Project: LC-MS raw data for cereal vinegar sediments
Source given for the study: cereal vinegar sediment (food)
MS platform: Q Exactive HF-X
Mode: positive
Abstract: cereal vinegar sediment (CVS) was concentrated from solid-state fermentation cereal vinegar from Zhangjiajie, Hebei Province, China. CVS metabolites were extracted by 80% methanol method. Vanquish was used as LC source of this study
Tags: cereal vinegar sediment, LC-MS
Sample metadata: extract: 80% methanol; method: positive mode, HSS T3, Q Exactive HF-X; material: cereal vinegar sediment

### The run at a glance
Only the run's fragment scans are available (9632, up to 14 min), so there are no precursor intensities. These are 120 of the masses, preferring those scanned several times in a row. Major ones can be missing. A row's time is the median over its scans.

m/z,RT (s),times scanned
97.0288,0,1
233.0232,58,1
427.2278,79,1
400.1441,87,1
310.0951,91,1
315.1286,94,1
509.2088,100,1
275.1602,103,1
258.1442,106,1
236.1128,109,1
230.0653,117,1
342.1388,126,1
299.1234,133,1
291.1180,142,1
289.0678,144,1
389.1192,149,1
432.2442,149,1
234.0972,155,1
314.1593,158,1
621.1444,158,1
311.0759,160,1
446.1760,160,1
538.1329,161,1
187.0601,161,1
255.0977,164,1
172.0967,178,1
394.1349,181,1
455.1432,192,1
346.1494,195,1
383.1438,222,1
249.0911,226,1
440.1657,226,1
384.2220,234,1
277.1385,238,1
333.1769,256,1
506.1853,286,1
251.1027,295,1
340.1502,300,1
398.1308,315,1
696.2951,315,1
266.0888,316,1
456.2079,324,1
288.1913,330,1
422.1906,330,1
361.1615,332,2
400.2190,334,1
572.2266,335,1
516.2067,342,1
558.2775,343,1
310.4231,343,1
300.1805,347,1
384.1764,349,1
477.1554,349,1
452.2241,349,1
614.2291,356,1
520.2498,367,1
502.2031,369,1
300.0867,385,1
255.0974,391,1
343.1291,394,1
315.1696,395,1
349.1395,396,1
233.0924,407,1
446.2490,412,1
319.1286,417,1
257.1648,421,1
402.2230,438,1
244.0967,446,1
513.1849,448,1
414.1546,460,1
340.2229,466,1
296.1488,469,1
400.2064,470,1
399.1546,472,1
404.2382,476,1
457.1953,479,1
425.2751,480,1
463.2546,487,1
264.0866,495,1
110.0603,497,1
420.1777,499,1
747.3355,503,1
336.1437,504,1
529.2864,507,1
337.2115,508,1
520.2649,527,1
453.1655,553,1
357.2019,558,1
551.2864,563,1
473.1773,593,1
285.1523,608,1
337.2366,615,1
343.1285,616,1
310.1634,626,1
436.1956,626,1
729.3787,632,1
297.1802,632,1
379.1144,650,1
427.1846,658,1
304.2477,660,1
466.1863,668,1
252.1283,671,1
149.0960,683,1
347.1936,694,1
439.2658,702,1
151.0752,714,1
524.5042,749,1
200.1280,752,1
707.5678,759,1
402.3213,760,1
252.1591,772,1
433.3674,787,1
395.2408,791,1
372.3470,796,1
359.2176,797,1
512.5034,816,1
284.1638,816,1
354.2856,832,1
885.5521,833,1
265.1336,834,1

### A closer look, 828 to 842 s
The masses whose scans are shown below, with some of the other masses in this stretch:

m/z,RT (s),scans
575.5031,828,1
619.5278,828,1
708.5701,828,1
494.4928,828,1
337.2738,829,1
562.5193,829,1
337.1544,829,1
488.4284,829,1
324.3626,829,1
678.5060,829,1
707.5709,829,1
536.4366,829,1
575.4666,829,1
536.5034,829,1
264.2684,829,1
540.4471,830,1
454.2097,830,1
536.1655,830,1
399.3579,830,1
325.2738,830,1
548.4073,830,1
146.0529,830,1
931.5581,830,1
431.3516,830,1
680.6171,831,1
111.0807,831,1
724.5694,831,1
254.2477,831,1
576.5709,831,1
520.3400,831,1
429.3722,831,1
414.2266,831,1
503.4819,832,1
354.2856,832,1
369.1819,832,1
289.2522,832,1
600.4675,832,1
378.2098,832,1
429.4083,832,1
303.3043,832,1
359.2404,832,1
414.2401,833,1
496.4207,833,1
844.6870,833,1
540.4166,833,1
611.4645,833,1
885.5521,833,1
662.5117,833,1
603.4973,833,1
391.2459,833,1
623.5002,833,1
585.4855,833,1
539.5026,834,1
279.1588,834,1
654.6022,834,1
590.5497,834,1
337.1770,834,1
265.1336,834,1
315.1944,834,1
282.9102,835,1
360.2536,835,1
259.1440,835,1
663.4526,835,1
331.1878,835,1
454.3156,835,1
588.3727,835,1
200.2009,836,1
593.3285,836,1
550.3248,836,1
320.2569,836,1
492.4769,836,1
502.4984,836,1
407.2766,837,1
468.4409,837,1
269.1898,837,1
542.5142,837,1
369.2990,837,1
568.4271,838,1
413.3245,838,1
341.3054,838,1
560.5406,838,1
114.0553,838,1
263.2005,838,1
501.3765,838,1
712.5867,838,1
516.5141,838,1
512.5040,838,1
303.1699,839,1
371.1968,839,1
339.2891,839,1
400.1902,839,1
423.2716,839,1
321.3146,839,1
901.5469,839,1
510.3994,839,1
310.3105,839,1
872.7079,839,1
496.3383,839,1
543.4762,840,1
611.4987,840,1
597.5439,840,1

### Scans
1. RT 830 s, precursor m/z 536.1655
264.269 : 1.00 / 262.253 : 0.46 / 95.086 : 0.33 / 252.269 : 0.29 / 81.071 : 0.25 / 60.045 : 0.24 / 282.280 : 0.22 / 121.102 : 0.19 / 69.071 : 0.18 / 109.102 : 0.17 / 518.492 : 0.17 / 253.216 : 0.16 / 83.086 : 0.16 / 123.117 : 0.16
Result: Low-mass fragments fit 123.117 C9H15+, 121.102 C9H13+, 109.102 C8H13+, 95.086 C7H11+, 83.086 C6H11+, 81.071 C6H9+, 60.045 C2H6NO+.

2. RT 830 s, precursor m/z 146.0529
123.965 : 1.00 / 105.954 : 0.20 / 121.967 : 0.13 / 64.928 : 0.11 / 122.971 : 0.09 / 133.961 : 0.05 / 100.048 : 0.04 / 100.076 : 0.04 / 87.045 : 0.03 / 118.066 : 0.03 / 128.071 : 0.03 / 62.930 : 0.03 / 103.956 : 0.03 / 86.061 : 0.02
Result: Ion formula probably C6H9O4+. What was isolated is the M+1 isotope of that ion.

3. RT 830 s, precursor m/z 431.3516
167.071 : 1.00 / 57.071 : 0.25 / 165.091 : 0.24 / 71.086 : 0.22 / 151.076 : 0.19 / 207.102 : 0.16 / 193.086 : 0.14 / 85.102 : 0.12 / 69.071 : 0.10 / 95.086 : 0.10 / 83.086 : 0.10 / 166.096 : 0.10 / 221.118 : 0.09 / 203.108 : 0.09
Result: The ion is C28H47O3+. Class: Prenol lipids.
Fragment ions:
m/z 221.118 C13H17O3+
m/z 207.102 C12H15O3+
m/z 203.108 C13H15O2+
m/z 193.086 C11H13O3+
m/z 167.071 C9H11O3+
m/z 165.091 C10H13O2+
m/z 151.076 C9H11O2+
m/z 95.086 C7H11+
m/z 85.102 C6H13+
m/z 83.086 C6H11+
m/z 71.086 C5H11+
m/z 69.071 C5H9+
m/z 57.071 C4H9+

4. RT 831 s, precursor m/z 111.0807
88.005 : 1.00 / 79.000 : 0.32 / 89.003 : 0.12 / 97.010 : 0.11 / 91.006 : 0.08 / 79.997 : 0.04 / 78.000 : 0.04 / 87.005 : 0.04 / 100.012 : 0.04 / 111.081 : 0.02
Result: Ion formula probably C7H11O+. Possibly formed in the source. Some main peaks are unassigned, so the spectrum may be mixed.

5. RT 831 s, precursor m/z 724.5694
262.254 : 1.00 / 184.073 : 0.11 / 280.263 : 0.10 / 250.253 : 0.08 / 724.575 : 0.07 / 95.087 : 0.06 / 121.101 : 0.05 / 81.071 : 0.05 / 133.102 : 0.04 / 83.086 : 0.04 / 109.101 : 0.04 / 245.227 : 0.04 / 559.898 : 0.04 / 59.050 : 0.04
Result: A weak lead: HexCer 36:3;O2, C42H77NO8, [M+H]+.
Fragment ions:
m/z 724.575 C42H78NO8+ precursor
m/z 262.254 C18H32N+
m/z 245.227 C18H29+
m/z 133.102 C10H13+
m/z 121.101 C9H13+
m/z 109.101 C8H13+
m/z 95.087 C7H11+
m/z 83.086 C6H11+
m/z 81.071 C6H9+

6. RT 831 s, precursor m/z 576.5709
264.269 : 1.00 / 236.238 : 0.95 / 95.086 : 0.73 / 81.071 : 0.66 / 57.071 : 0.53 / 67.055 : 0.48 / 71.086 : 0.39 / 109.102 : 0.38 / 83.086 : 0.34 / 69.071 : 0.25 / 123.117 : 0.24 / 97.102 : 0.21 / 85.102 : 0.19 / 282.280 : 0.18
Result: Cer 38:1;O2, C38H75NO3, [M+H-H2O]+; ceramide by its class-specific fragments. Only the total of carbons and double bonds is known.
Fragment ions:
m/z 282.280 C18H36NO+
m/z 264.269 C18H34N+
m/z 236.238 C16H30N+
m/z 123.117 C9H15+
m/z 109.102 C8H13+
m/z 97.102 C7H13+
m/z 95.086 C7H11+
m/z 85.102 C6H13+
m/z 83.086 C6H11+
m/z 81.071 C6H9+
m/z 71.086 C5H11+
m/z 69.071 C5H9+
m/z 67.055 C5H7+
m/z 57.071 C4H9+

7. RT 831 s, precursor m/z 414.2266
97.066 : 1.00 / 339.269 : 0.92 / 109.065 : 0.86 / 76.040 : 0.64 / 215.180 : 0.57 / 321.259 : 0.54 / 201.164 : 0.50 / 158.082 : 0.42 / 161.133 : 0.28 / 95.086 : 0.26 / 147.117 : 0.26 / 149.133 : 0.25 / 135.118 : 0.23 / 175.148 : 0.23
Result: Low-mass fragments fit 161.133 C12H17+, 158.082 C7H12NO3+, 149.133 C11H17+, 147.117 C11H15+, 135.118 C10H15+, 109.065 C7H9O+, 97.066 C6H9O+, 95.086 C7H11+, 76.040 C2H6NO2+.

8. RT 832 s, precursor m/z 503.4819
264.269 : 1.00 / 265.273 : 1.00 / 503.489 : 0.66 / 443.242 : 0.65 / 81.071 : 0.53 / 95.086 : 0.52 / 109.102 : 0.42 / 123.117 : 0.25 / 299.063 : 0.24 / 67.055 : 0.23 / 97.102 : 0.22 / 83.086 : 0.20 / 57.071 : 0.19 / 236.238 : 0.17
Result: Low-mass fragments fit 123.117 C9H15+, 109.102 C8H13+, 97.102 C7H13+, 95.086 C7H11+, 83.086 C6H11+, 67.055 C5H7+.

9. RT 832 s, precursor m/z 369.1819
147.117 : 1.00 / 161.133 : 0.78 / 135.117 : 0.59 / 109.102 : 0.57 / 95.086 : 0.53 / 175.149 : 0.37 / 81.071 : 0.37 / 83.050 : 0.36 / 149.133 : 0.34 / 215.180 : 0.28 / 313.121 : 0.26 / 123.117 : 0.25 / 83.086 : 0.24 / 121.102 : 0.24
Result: Losses from the precursor: C4H8 to 313.121. Candidate ion formulas, none certain: C19H30O5P+ 0.56. The first would be C19H29O5P as [M+H]+. Under C19H30O5P+: fragment formulas: 313.121 C15H22O5P+, 215.180 C16H23+, 175.149 C13H19+, 161.133 C12H17+, 149.133 C11H17+, 147.117 C11H15+, 135.117 C10H15+, 123.117 C9H15+, 121.102 C9H13+, 109.102 C8H13+, 95.086 C7H11+, 83.086 C6H11+, 83.050 C5H7O+, 81.071 C6H9+.

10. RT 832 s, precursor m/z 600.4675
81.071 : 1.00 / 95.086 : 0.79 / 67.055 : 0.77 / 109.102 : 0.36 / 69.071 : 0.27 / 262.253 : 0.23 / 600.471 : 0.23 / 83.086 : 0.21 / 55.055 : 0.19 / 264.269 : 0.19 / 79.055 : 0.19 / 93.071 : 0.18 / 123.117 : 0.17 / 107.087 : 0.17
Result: Ion formula probably C30H66NO10+. This spectrum alone may not be enough to confirm it.
Chance of each structure for C30H62O10 [M+NH4]+:
Polidocanol, CCCCCCCCCCCCOCCOCCOCCOCCOCCOCCOCCOCCOCCO 39%
something else 61%
Fragment ions:
m/z 600.471 C30H66NO10+ precursor
m/z 123.117 C9H15+
m/z 109.102 C8H13+
m/z 107.087 C8H11+
m/z 95.086 C7H11+
m/z 93.071 C7H9+
m/z 83.086 C6H11+
m/z 81.071 C6H9+
m/z 79.055 C6H7+
m/z 69.071 C5H9+
m/z 67.055 C5H7+
m/z 55.055 C4H7+

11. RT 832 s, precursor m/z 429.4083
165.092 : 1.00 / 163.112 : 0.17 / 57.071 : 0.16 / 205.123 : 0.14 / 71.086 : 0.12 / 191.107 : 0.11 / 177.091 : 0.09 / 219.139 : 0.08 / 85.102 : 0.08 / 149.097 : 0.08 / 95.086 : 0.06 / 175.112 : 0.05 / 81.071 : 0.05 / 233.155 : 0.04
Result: Low-mass fragments fit 163.112 C11H15O+, 149.097 C10H13O+, 95.086 C7H11+, 85.102 C6H13+, 81.071 C6H9+, 71.086 C5H11+.

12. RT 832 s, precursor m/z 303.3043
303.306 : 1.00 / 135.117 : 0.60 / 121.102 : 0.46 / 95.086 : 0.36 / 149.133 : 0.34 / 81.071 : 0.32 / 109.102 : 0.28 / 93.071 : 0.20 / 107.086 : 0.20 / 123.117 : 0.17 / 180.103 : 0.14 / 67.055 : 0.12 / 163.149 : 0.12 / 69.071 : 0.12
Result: The ion is C22H39+.
Chance of each structure for C22H38 [M+H]+:
CCC=CCC=CCC=CCC=CCCCCCCCCC (in silico) 11%
something else 89%
Fragment ions:
m/z 303.306 C22H39+ precursor
m/z 163.149 C12H19+ loss of C10H20
m/z 149.133 C11H17+ loss of C11H22
m/z 135.117 C10H15+ loss of C12H24
m/z 123.117 C9H15+ loss of C13H24
m/z 121.102 C9H13+ loss of C13H26
m/z 109.102 C8H13+ loss of C14H26
m/z 107.086 C8H11+ loss of C14H28
m/z 95.086 C7H11+
m/z 93.071 C7H9+
m/z 81.071 C6H9+
m/z 69.071 C5H9+
m/z 67.055 C5H7+

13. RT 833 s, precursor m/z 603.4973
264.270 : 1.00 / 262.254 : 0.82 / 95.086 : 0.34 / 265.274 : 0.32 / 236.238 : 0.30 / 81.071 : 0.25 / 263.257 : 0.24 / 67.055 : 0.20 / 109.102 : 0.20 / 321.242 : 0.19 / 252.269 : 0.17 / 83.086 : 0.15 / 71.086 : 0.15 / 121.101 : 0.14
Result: The ion is C36H68NaO5+. Some main peaks are unassigned, so the spectrum may be mixed.

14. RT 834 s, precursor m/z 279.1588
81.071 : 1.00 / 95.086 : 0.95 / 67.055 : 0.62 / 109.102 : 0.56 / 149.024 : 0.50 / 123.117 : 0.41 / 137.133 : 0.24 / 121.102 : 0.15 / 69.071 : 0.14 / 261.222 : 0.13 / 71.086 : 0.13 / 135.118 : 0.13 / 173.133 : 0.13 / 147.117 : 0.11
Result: Likely formula C16H22O4 ([M+H]+, ion C16H23O4+).
Fragment ions:
m/z 173.133 C13H17+ loss of C3H6O4
m/z 149.024 C8H5O3+ loss of C8H18O
m/z 147.117 C11H15+ loss of C5H8O4
m/z 137.133 C10H17+ loss of C6H6O4
m/z 135.118 C10H15+ loss of C6H8O4
m/z 123.117 C9H15+ loss of C7H8O4
m/z 121.102 C9H13+ loss of C7H10O4
m/z 109.102 C8H13+ loss of C8H10O4
m/z 95.086 C7H11+ loss of C9H12O4
m/z 81.071 C6H9+ loss of C10H14O4
m/z 71.086 C5H11+
m/z 69.071 C5H9+
m/z 67.055 C5H7+

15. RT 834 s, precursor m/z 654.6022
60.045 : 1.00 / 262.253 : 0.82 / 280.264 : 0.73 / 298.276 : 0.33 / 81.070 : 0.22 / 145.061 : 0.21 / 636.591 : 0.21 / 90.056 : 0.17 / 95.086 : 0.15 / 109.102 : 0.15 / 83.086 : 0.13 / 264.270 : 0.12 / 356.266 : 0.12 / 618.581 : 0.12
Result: Likely formula C40H79NO5 ([M+H]+, ion C40H80NO5+). Class: Sphingolipids.
Fragment ions:
m/z 298.276 C18H36NO2+
m/z 280.264 C18H34NO+
m/z 264.270 C18H34N+
m/z 262.253 C18H32N+
m/z 109.102 C8H13+
m/z 95.086 C7H11+
m/z 90.056 C3H8NO2+
m/z 83.086 C6H11+
m/z 81.070 C6H9+
m/z 60.045 C2H6NO+

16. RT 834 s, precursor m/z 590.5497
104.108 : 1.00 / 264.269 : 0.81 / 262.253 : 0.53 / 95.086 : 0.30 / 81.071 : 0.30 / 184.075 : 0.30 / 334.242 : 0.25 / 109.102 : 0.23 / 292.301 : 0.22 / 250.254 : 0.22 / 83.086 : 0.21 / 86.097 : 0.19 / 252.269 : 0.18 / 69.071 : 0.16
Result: [M+H]+ of Cer 38:3;O2, C38H71NO3 (rule-based lipid annotation). Only the total of carbons and double bonds is known.
Fragment ions:
m/z 292.301 C20H38N+
m/z 264.269 C18H34N+
m/z 262.253 C18H32N+
m/z 252.269 C17H34N+
m/z 250.254 C17H32N+
m/z 109.102 C8H13+
m/z 95.086 C7H11+
m/z 83.086 C6H11+
m/z 81.071 C6H9+
m/z 69.071 C5H9+

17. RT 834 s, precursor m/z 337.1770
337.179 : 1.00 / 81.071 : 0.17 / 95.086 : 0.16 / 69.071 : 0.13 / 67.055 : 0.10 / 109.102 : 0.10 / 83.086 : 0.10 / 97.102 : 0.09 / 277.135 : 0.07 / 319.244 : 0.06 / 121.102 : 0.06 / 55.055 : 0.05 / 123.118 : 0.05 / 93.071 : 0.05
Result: Likely formula C20H26O3 ([M+Na]+, ion C20H26NaO3+).
Fragment ions:
m/z 337.179 C20H26NaO3+ precursor
m/z 123.118 C9H15+
m/z 121.102 C9H13+
m/z 109.102 C8H13+
m/z 97.102 C7H13+
m/z 95.086 C7H11+
m/z 93.071 C7H9+
m/z 83.086 C6H11+
m/z 81.071 C6H9+
m/z 69.071 C5H9+
m/z 67.055 C5H7+
m/z 55.055 C4H7+

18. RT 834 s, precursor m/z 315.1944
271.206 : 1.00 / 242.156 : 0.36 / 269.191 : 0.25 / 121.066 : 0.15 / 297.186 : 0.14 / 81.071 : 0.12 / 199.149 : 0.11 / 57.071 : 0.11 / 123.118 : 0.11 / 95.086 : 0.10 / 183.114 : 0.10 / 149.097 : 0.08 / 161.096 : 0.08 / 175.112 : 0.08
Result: The ion is C20H27O3+.
Fragment ions:
m/z 297.186 C20H25O2+ loss of H2O
m/z 271.206 C19H27O+ loss of CO2
m/z 269.191 C19H25O+ loss of CH2O2
m/z 199.149 C15H19+ loss of C5H8O3
m/z 175.112 C12H15O+ loss of C8H12O2
m/z 161.096 C11H13O+ loss of C9H14O2
m/z 149.097 C10H13O+ loss of C10H14O2
m/z 123.118 C9H15+ loss of C11H12O3
m/z 121.066 C8H9O+ loss of C12H18O2
m/z 95.086 C7H11+
m/z 81.071 C6H9+
m/z 57.071 C4H9+

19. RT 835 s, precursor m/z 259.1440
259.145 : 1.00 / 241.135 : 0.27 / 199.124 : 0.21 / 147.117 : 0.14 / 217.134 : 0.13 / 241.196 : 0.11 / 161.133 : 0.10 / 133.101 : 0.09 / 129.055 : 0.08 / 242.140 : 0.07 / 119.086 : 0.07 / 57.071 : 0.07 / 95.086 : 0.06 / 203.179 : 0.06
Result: Ion formula probably C15H19N2O2+.
Fragment ions:
m/z 259.145 C15H19N2O2+ precursor
m/z 241.135 C15H17N2O+ loss of H2O
m/z 217.134 C13H17N2O+ loss of C2H2O
m/z 199.124 C13H15N2+ loss of C2H4O2
m/z 161.133 C12H17+ loss of C3H2N2O2
m/z 147.117 C11H15+ loss of C4H4N2O2
m/z 133.101 C10H13+ loss of C5H6N2O2
m/z 119.086 C9H11+ loss of C6H8N2O2
m/z 95.086 C7H11+ loss of C8H8N2O2
m/z 57.071 C4H9+

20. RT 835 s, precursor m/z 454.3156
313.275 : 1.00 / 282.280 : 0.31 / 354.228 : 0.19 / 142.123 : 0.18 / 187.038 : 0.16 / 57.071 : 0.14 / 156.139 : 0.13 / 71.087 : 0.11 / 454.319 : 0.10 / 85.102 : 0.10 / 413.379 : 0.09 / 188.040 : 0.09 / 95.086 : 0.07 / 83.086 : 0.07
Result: Ion formula probably C25H44NO6+.
Fragment ions:
m/z 454.319 C25H44NO6+ precursor
m/z 313.275 C19H37O3+ loss of C6H7NO3
m/z 282.280 C18H36NO+ loss of C7H8O5
m/z 156.139 C9H18NO+
m/z 142.123 C8H16NO+
m/z 95.086 C7H11+
m/z 85.102 C6H13+
m/z 83.086 C6H11+
m/z 71.087 C5H11+
m/z 57.071 C4H9+

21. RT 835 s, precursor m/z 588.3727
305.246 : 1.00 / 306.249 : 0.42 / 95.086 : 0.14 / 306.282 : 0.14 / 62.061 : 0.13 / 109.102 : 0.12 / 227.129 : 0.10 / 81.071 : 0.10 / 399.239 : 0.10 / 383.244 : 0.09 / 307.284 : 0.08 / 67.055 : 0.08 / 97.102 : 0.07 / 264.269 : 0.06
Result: Low-mass fragments fit 109.102 C8H13+, 97.102 C7H13+, 95.086 C7H11+, 81.071 C6H9+, 67.055 C5H7+.

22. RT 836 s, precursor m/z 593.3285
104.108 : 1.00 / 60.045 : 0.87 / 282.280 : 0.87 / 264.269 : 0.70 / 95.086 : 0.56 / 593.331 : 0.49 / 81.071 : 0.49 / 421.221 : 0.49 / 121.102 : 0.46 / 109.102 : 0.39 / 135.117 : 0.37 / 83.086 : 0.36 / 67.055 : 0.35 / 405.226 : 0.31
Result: Low-mass fragments fit 135.117 C10H15+, 121.102 C9H13+, 109.102 C8H13+, 104.108 C5H14NO+, 95.086 C7H11+, 83.086 C6H11+, 81.071 C6H9+, 67.055 C5H7+. Often a marker: 104.108 (choline); isomers are possible.

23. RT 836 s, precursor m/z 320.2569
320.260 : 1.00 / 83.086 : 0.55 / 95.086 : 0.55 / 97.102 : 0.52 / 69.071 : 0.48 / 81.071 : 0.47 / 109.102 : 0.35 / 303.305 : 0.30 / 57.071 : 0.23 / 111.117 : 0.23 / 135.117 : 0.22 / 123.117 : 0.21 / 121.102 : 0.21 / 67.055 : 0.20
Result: Low-mass fragments fit 135.117 C10H15+, 123.117 C9H15+, 111.117 C8H15+, 109.102 C8H13+, 97.102 C7H13+, 95.086 C7H11+, 83.086 C6H11+, 81.071 C6H9+, 69.071 C5H9+, 67.055 C5H7+.

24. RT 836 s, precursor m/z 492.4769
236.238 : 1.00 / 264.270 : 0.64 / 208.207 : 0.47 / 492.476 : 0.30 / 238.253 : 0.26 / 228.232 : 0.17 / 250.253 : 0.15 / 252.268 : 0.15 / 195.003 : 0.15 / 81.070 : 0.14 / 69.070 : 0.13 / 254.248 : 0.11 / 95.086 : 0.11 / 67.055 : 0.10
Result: The ion is C32H62NO2+. Class: Sphingolipids.
Fragment ions:
m/z 492.476 C32H62NO2+ precursor
m/z 264.270 C18H34N+
m/z 254.248 C16H32NO+
m/z 238.253 C16H32N+
m/z 236.238 C16H30N+
m/z 208.207 C14H26N+
m/z 95.086 C7H11+
m/z 81.070 C6H9+
m/z 69.070 C5H9+
m/z 67.055 C5H7+

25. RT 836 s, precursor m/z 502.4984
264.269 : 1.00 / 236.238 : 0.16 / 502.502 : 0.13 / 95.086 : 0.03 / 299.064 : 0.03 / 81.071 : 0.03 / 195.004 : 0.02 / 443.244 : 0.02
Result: A weak lead: Cer 34:1;O2, C34H67NO3, [M+H-2H2O]+.
Fragment ions:
m/z 502.502 C34H64NO+ precursor
m/z 264.269 C18H34N+
m/z 236.238 C16H30N+

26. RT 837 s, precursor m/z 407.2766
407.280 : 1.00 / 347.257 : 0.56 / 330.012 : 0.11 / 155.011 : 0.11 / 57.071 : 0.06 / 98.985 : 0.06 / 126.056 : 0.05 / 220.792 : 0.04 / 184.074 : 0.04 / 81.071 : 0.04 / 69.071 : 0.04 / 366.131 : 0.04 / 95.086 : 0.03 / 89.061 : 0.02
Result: The ion is C22H40NaO5+. This ion alone may not settle the call.
Fragment ions:
m/z 407.280 C22H40NaO5+ precursor
m/z 347.257 C20H36NaO3+ loss of C2H4O2
m/z 95.086 C7H11+
m/z 81.071 C6H9+
m/z 69.071 C5H9+
m/z 57.071 C4H9+

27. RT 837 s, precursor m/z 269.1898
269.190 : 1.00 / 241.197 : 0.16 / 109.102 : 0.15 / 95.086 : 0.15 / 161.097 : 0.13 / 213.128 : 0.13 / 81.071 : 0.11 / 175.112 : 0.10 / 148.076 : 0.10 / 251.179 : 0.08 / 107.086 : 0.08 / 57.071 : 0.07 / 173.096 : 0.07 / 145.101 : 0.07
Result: The ion is C19H25O+.
Fragment ions:
m/z 269.190 C19H25O+ precursor
m/z 241.197 C18H25+ loss of CO
m/z 213.128 C15H17O+ loss of C4H8
m/z 175.112 C12H15O+ loss of C7H10
m/z 173.096 C12H13O+ loss of C7H12
m/z 161.097 C11H13O+ loss of C8H12
m/z 145.101 C11H13+ loss of C8H12O
m/z 109.102 C8H13+ loss of C11H12O
m/z 107.086 C8H11+ loss of C11H14O
m/z 95.086 C7H11+ loss of C12H14O
m/z 81.071 C6H9+ loss of C13H16O
m/z 57.071 C4H9+

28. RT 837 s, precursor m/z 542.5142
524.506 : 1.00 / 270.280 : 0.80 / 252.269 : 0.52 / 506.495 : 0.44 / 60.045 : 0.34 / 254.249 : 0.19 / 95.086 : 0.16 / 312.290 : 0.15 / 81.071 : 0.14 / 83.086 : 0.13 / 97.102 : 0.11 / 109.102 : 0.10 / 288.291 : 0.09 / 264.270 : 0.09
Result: Likely formula C33H67NO4 ([M+H]+, ion C33H68NO4+). Class: Sphingolipids.
Fragment ions:
m/z 524.506 C33H66NO3+ loss of H2O
m/z 506.495 C33H64NO2+ loss of 2 H2O
m/z 288.291 C17H38NO2+
m/z 270.280 C17H36NO+
m/z 264.270 C18H34N+
m/z 254.249 C16H32NO+
m/z 252.269 C17H34N+
m/z 109.102 C8H13+
m/z 97.102 C7H13+
m/z 95.086 C7H11+
m/z 83.086 C6H11+
m/z 81.071 C6H9+
m/z 60.045 C2H6NO+

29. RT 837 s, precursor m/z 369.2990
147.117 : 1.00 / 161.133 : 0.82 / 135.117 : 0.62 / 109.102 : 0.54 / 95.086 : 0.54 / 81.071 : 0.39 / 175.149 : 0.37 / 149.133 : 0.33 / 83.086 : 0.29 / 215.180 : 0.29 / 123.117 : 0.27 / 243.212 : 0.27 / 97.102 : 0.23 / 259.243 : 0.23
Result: The ion is C22H41O4+.
Fragment ions:
m/z 259.243 C19H31+
m/z 175.149 C13H19+
m/z 161.133 C12H17+
m/z 149.133 C11H17+
m/z 147.117 C11H15+
m/z 135.117 C10H15+
m/z 123.117 C9H15+
m/z 109.102 C8H13+
m/z 97.102 C7H13+
m/z 95.086 C7H11+
m/z 83.086 C6H11+
m/z 81.071 C6H9+

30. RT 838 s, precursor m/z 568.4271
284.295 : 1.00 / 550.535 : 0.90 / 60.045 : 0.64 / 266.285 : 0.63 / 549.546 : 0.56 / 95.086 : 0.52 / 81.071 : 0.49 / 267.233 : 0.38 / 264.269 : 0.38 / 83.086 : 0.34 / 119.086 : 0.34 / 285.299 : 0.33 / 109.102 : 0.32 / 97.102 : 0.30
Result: Low-mass fragments fit 119.086 C9H11+, 109.102 C8H13+, 97.102 C7H13+, 95.086 C7H11+, 83.086 C6H11+, 81.071 C6H9+.

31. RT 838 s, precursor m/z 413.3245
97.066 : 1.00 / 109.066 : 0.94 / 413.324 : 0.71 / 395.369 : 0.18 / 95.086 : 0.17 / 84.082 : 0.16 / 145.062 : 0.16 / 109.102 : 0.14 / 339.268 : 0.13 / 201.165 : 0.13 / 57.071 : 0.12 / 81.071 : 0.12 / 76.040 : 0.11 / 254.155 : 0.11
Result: Low-mass fragments fit 145.062 C5H9N2O3+, 109.102 C8H13+, 109.066 C7H9O+, 97.066 C6H9O+, 95.086 C7H11+, 84.082 C5H10N+, 81.071 C6H9+. Often a marker: 84.082 (lysine or pipecolate immonium); isomers are possible.

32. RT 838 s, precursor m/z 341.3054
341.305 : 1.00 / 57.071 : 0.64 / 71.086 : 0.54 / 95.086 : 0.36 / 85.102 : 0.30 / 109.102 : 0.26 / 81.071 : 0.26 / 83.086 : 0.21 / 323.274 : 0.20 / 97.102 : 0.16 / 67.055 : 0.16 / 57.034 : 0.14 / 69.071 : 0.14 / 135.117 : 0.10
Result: Probably MG 18:0, C21H42O4, as [M+H-H2O]+.
Fragment ions:
m/z 341.305 C21H41O3+ precursor
m/z 135.117 C10H15+
m/z 109.102 C8H13+
m/z 97.102 C7H13+
m/z 95.086 C7H11+
m/z 85.102 C6H13+
m/z 83.086 C6H11+
m/z 81.071 C6H9+
m/z 71.086 C5H11+
m/z 69.071 C5H9+
m/z 67.055 C5H7+
m/z 57.071 C4H9+
m/z 57.034 C3H5O+

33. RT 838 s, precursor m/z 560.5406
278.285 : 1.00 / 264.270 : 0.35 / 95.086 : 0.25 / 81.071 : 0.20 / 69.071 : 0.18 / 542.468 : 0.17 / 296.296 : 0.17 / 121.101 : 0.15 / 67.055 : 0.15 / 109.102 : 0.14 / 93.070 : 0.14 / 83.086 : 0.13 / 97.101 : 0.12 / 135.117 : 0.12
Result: ceramide; Cer 37:2;O2; C37H71NO3; [M+H-H2O]+.
Fragment ions:
m/z 296.296 C19H38NO+
m/z 278.285 C19H36N+
m/z 264.270 C18H34N+
m/z 135.117 C10H15+
m/z 121.101 C9H13+
m/z 109.102 C8H13+
m/z 97.101 C7H13+
m/z 95.086 C7H11+
m/z 93.070 C7H9+
m/z 83.086 C6H11+
m/z 81.071 C6H9+
m/z 69.071 C5H9+
m/z 67.055 C5H7+

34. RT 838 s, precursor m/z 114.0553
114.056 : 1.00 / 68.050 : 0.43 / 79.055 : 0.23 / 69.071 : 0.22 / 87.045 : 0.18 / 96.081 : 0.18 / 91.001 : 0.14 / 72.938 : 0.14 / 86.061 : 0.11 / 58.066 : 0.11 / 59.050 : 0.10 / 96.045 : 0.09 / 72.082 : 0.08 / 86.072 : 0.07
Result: Likely formula C5H7NO2 ([M+H]+, ion C5H8NO2+).

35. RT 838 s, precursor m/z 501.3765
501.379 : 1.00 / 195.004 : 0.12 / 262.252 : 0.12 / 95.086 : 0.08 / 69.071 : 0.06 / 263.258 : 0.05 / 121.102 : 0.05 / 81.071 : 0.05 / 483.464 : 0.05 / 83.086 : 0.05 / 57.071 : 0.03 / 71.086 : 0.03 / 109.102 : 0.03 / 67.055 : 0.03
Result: Ion formula probably C26H54NaO7+. This ion alone may not settle the call.

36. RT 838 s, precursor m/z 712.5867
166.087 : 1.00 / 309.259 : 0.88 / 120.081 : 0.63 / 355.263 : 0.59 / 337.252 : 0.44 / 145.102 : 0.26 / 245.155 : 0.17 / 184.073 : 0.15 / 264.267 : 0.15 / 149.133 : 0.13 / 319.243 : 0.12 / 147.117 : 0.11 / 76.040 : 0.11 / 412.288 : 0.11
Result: Ion formula probably C45H78NO5+.
Fragment ions:
m/z 412.288 C26H38NO3+
m/z 319.243 C24H31+
m/z 309.259 C23H33+
m/z 245.155 C16H21O2+
m/z 166.087 C9H12NO2+
m/z 149.133 C11H17+
m/z 147.117 C11H15+
m/z 145.102 C11H13+

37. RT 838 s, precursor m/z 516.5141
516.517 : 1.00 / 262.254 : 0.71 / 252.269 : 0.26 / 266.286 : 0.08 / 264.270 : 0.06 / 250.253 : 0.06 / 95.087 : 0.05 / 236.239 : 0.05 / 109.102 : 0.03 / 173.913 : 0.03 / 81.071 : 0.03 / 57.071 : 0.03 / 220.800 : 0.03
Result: Probably Cer 35:1;O2, C35H69NO3, as [M+H-2H2O]+.
Fragment ions:
m/z 516.517 C35H66NO+ precursor
m/z 266.286 C18H36N+
m/z 264.270 C18H34N+
m/z 262.254 C18H32N+
m/z 252.269 C17H34N+
m/z 250.253 C17H32N+
m/z 236.239 C16H30N+
m/z 109.102 C8H13+
m/z 95.087 C7H11+
m/z 81.071 C6H9+

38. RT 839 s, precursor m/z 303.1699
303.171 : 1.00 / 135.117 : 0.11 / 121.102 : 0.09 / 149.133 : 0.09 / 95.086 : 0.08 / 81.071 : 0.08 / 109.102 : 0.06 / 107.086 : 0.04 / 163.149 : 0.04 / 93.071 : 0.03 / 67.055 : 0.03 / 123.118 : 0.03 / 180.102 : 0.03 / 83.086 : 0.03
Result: Ion formula probably C17H23N2O3+. This spectrum alone may not be enough to confirm it.
Chance of each structure for C17H22N2O3 [M+H]+:
CCC1=C(C)C(=O)NC1=Cc1[nH]c(C)c(CCC(=O)O)c1C 18%
CCC1=C(CC)C(=Cc2[nH]cc(CCC(=O)O)c2C)NC1=O 3%
CCC1=C(C)C(=O)NC1=Cc1cc(C)c(CCCC(=O)O)[nH]1 3%
something else 76%
Fragment ions:
m/z 303.171 C17H23N2O3+ precursor
m/z 180.102 C10H14NO2+ loss of C7H9NO
m/z 163.149 C12H19+ loss of C5H4N2O3
m/z 149.133 C11H17+ loss of C6H6N2O3
m/z 135.117 C10H15+ loss of C7H8N2O3
m/z 123.118 C9H15+ loss of C8H8N2O3
m/z 121.102 C9H13+ loss of C8H10N2O3
m/z 109.102 C8H13+ loss of C9H10N2O3
m/z 107.086 C8H11+ loss of C9H12N2O3
m/z 95.086 C7H11+
m/z 93.071 C7H9+
m/z 83.086 C6H11+
m/z 81.071 C6H9+
m/z 67.055 C5H7+

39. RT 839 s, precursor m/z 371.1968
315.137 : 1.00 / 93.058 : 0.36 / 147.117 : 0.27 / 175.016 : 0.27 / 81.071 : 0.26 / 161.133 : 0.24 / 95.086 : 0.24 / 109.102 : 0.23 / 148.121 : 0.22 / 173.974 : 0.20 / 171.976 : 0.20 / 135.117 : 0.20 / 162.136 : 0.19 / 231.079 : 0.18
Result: Losses from the precursor: C4H8 to 315.137. Low-mass fragments fit 161.133 C12H17+, 147.117 C11H15+, 135.117 C10H15+, 109.102 C8H13+, 95.086 C7H11+, 81.071 C6H9+.

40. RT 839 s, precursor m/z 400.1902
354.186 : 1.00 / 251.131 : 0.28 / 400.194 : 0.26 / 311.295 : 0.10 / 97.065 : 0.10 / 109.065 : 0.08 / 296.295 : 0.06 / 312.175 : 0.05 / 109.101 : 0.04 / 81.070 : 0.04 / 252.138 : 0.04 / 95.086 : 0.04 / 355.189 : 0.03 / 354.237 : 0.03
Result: Losses from the precursor: CH2O2 to 354.186. Candidate ion formulas, none certain: C26H26NO3+ 0.61; C18H30N3O5S+ 0.39. The first would be C26H25NO3 as [M+H]+. Under C26H26NO3+: assigned product ions: 354.186 C25H24NO+, 312.175 C23H22N+, 109.101 C8H13+, 109.065 C7H9O+, 97.065 C6H9O+, 81.070 C6H9+.

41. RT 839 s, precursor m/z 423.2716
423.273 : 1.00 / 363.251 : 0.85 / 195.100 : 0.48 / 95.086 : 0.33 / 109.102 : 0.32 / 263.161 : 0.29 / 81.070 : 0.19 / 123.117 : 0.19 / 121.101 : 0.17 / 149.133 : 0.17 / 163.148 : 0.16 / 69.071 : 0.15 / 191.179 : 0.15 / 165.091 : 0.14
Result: Likely formula C22H40O6 ([M+Na]+, ion C22H40NaO6+).
Fragment ions:
m/z 423.273 C22H40NaO6+ precursor
m/z 195.100 C9H16NaO3+
m/z 191.179 C14H23+
m/z 165.091 C10H13O2+
m/z 163.148 C12H19+
m/z 149.133 C11H17+
m/z 123.117 C9H15+
m/z 121.101 C9H13+
m/z 109.102 C8H13+
m/z 95.086 C7H11+
m/z 81.070 C6H9+
m/z 69.071 C5H9+

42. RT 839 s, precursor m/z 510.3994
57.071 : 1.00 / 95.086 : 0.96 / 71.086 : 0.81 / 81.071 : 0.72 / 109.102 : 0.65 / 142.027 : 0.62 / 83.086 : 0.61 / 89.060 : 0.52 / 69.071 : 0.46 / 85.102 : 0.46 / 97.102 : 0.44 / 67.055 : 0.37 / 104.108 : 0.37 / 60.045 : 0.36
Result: Ion formula probably C26H56NO8+. This spectrum alone may not be enough to confirm it.
Fragment ions:
m/z 142.027 C6H6O4+•
m/z 109.102 C8H13+
m/z 97.102 C7H13+
m/z 95.086 C7H11+
m/z 89.060 C4H9O2+
m/z 85.102 C6H13+
m/z 83.086 C6H11+
m/z 81.071 C6H9+
m/z 71.086 C5H11+
m/z 69.071 C5H9+
m/z 67.055 C5H7+
m/z 57.071 C4H9+

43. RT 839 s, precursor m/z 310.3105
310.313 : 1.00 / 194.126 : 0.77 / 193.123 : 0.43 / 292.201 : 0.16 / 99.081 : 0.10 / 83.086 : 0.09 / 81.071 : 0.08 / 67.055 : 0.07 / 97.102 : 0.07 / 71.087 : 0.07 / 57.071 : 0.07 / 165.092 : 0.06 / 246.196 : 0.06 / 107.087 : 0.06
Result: Ion formula probably C20H40NO+. A better scan would help confirm this. Some main peaks are unassigned, so the spectrum may be mixed.

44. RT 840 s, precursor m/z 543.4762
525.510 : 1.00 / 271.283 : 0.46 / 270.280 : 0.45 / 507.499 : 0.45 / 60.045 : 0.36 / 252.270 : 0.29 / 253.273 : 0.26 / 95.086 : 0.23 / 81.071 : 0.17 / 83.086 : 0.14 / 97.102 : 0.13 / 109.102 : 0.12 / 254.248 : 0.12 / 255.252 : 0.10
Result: Low-mass fragments fit 109.102 C8H13+, 97.102 C7H13+, 95.086 C7H11+, 83.086 C6H11+, 81.071 C6H9+.

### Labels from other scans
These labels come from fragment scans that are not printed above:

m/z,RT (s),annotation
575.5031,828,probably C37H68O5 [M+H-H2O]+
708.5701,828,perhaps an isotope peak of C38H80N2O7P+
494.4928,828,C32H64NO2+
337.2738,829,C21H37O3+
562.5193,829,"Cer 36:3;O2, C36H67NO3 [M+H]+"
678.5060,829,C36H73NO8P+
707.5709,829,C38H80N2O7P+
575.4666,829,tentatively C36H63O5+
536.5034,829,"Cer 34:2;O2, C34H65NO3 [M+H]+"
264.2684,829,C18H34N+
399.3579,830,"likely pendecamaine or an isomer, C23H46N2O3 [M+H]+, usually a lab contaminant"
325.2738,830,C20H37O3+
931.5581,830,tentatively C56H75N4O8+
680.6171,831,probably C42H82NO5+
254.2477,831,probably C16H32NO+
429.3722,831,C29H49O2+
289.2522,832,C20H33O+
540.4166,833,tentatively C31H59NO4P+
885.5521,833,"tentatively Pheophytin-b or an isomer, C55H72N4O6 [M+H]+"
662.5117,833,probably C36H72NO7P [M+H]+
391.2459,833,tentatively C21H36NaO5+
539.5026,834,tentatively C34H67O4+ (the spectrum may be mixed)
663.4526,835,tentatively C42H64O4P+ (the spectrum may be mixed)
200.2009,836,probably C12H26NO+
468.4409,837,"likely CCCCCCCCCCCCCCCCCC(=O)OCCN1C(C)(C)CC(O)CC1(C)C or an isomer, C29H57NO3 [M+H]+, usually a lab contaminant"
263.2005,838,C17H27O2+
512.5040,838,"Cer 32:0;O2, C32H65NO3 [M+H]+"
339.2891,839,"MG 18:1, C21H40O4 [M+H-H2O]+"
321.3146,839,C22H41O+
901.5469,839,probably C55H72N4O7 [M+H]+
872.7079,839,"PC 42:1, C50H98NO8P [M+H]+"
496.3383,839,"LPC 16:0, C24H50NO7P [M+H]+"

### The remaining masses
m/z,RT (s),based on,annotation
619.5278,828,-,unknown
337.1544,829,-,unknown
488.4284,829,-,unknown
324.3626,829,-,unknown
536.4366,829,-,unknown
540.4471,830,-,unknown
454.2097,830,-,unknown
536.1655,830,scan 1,unknown
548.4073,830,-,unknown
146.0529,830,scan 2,perhaps an isotope peak of C6H9O4+
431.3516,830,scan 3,C28H47O3+
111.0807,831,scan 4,tentatively C7H11O+ (the spectrum may be mixed)
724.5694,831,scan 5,"tentatively HexCer 36:3;O2, C42H77NO8 [M+H]+"
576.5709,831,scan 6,"Cer 38:1;O2, C38H75NO3 [M+H-H2O]+"
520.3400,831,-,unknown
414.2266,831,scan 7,unknown
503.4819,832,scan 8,unknown
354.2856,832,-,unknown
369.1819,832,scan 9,unknown
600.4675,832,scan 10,tentatively C30H66NO10+
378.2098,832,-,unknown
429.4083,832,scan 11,unknown
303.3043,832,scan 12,C22H39+
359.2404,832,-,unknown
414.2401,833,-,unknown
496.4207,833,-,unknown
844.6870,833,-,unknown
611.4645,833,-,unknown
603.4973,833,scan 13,probably C36H68NaO5+ (the spectrum may be mixed)
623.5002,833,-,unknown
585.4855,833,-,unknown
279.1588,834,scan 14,probably C16H22O4 [M+H]+
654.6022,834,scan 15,probably C40H79NO5 [M+H]+
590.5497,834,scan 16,"Cer 38:3;O2, C38H71NO3 [M+H]+"
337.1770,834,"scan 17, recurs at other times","probably C20H26O3 [M+Na]+ (perhaps background, or a peak's tail)"
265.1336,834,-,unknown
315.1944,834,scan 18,C20H27O3+
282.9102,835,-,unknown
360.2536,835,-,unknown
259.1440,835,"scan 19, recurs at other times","tentatively C15H19N2O2+ (perhaps background, or a peak's tail)"
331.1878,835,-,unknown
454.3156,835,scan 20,tentatively C25H44NO6+
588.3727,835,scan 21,unknown
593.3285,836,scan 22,unknown
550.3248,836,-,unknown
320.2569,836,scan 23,unknown
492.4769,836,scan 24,C32H62NO2+
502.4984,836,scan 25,"tentatively Cer 34:1;O2, C34H67NO3 [M+H-2H2O]+"
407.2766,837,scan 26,probably C22H40NaO5+
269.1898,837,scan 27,C19H25O+
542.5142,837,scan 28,probably C33H67NO4 [M+H]+
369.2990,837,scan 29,C22H41O4+
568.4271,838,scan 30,unknown
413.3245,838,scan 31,unknown
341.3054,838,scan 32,"likely MG 18:0, C21H42O4 [M+H-H2O]+"
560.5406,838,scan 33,"Cer 37:2;O2, C37H71NO3 [M+H-H2O]+"
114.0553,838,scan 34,probably C5H7NO2 [M+H]+
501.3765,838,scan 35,tentatively C26H54NaO7+
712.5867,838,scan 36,tentatively C45H78NO5+
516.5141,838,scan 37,"likely Cer 35:1;O2, C35H69NO3 [M+H-2H2O]+"
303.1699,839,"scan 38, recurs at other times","tentatively C17H23N2O3+ (perhaps background, or a peak's tail)"
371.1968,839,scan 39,unknown
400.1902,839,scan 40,unknown
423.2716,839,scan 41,probably C22H40O6 [M+Na]+
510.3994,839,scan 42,tentatively C26H56NO8+
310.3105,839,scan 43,tentatively C20H40NO+ (the spectrum may be mixed)
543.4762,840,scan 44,unknown
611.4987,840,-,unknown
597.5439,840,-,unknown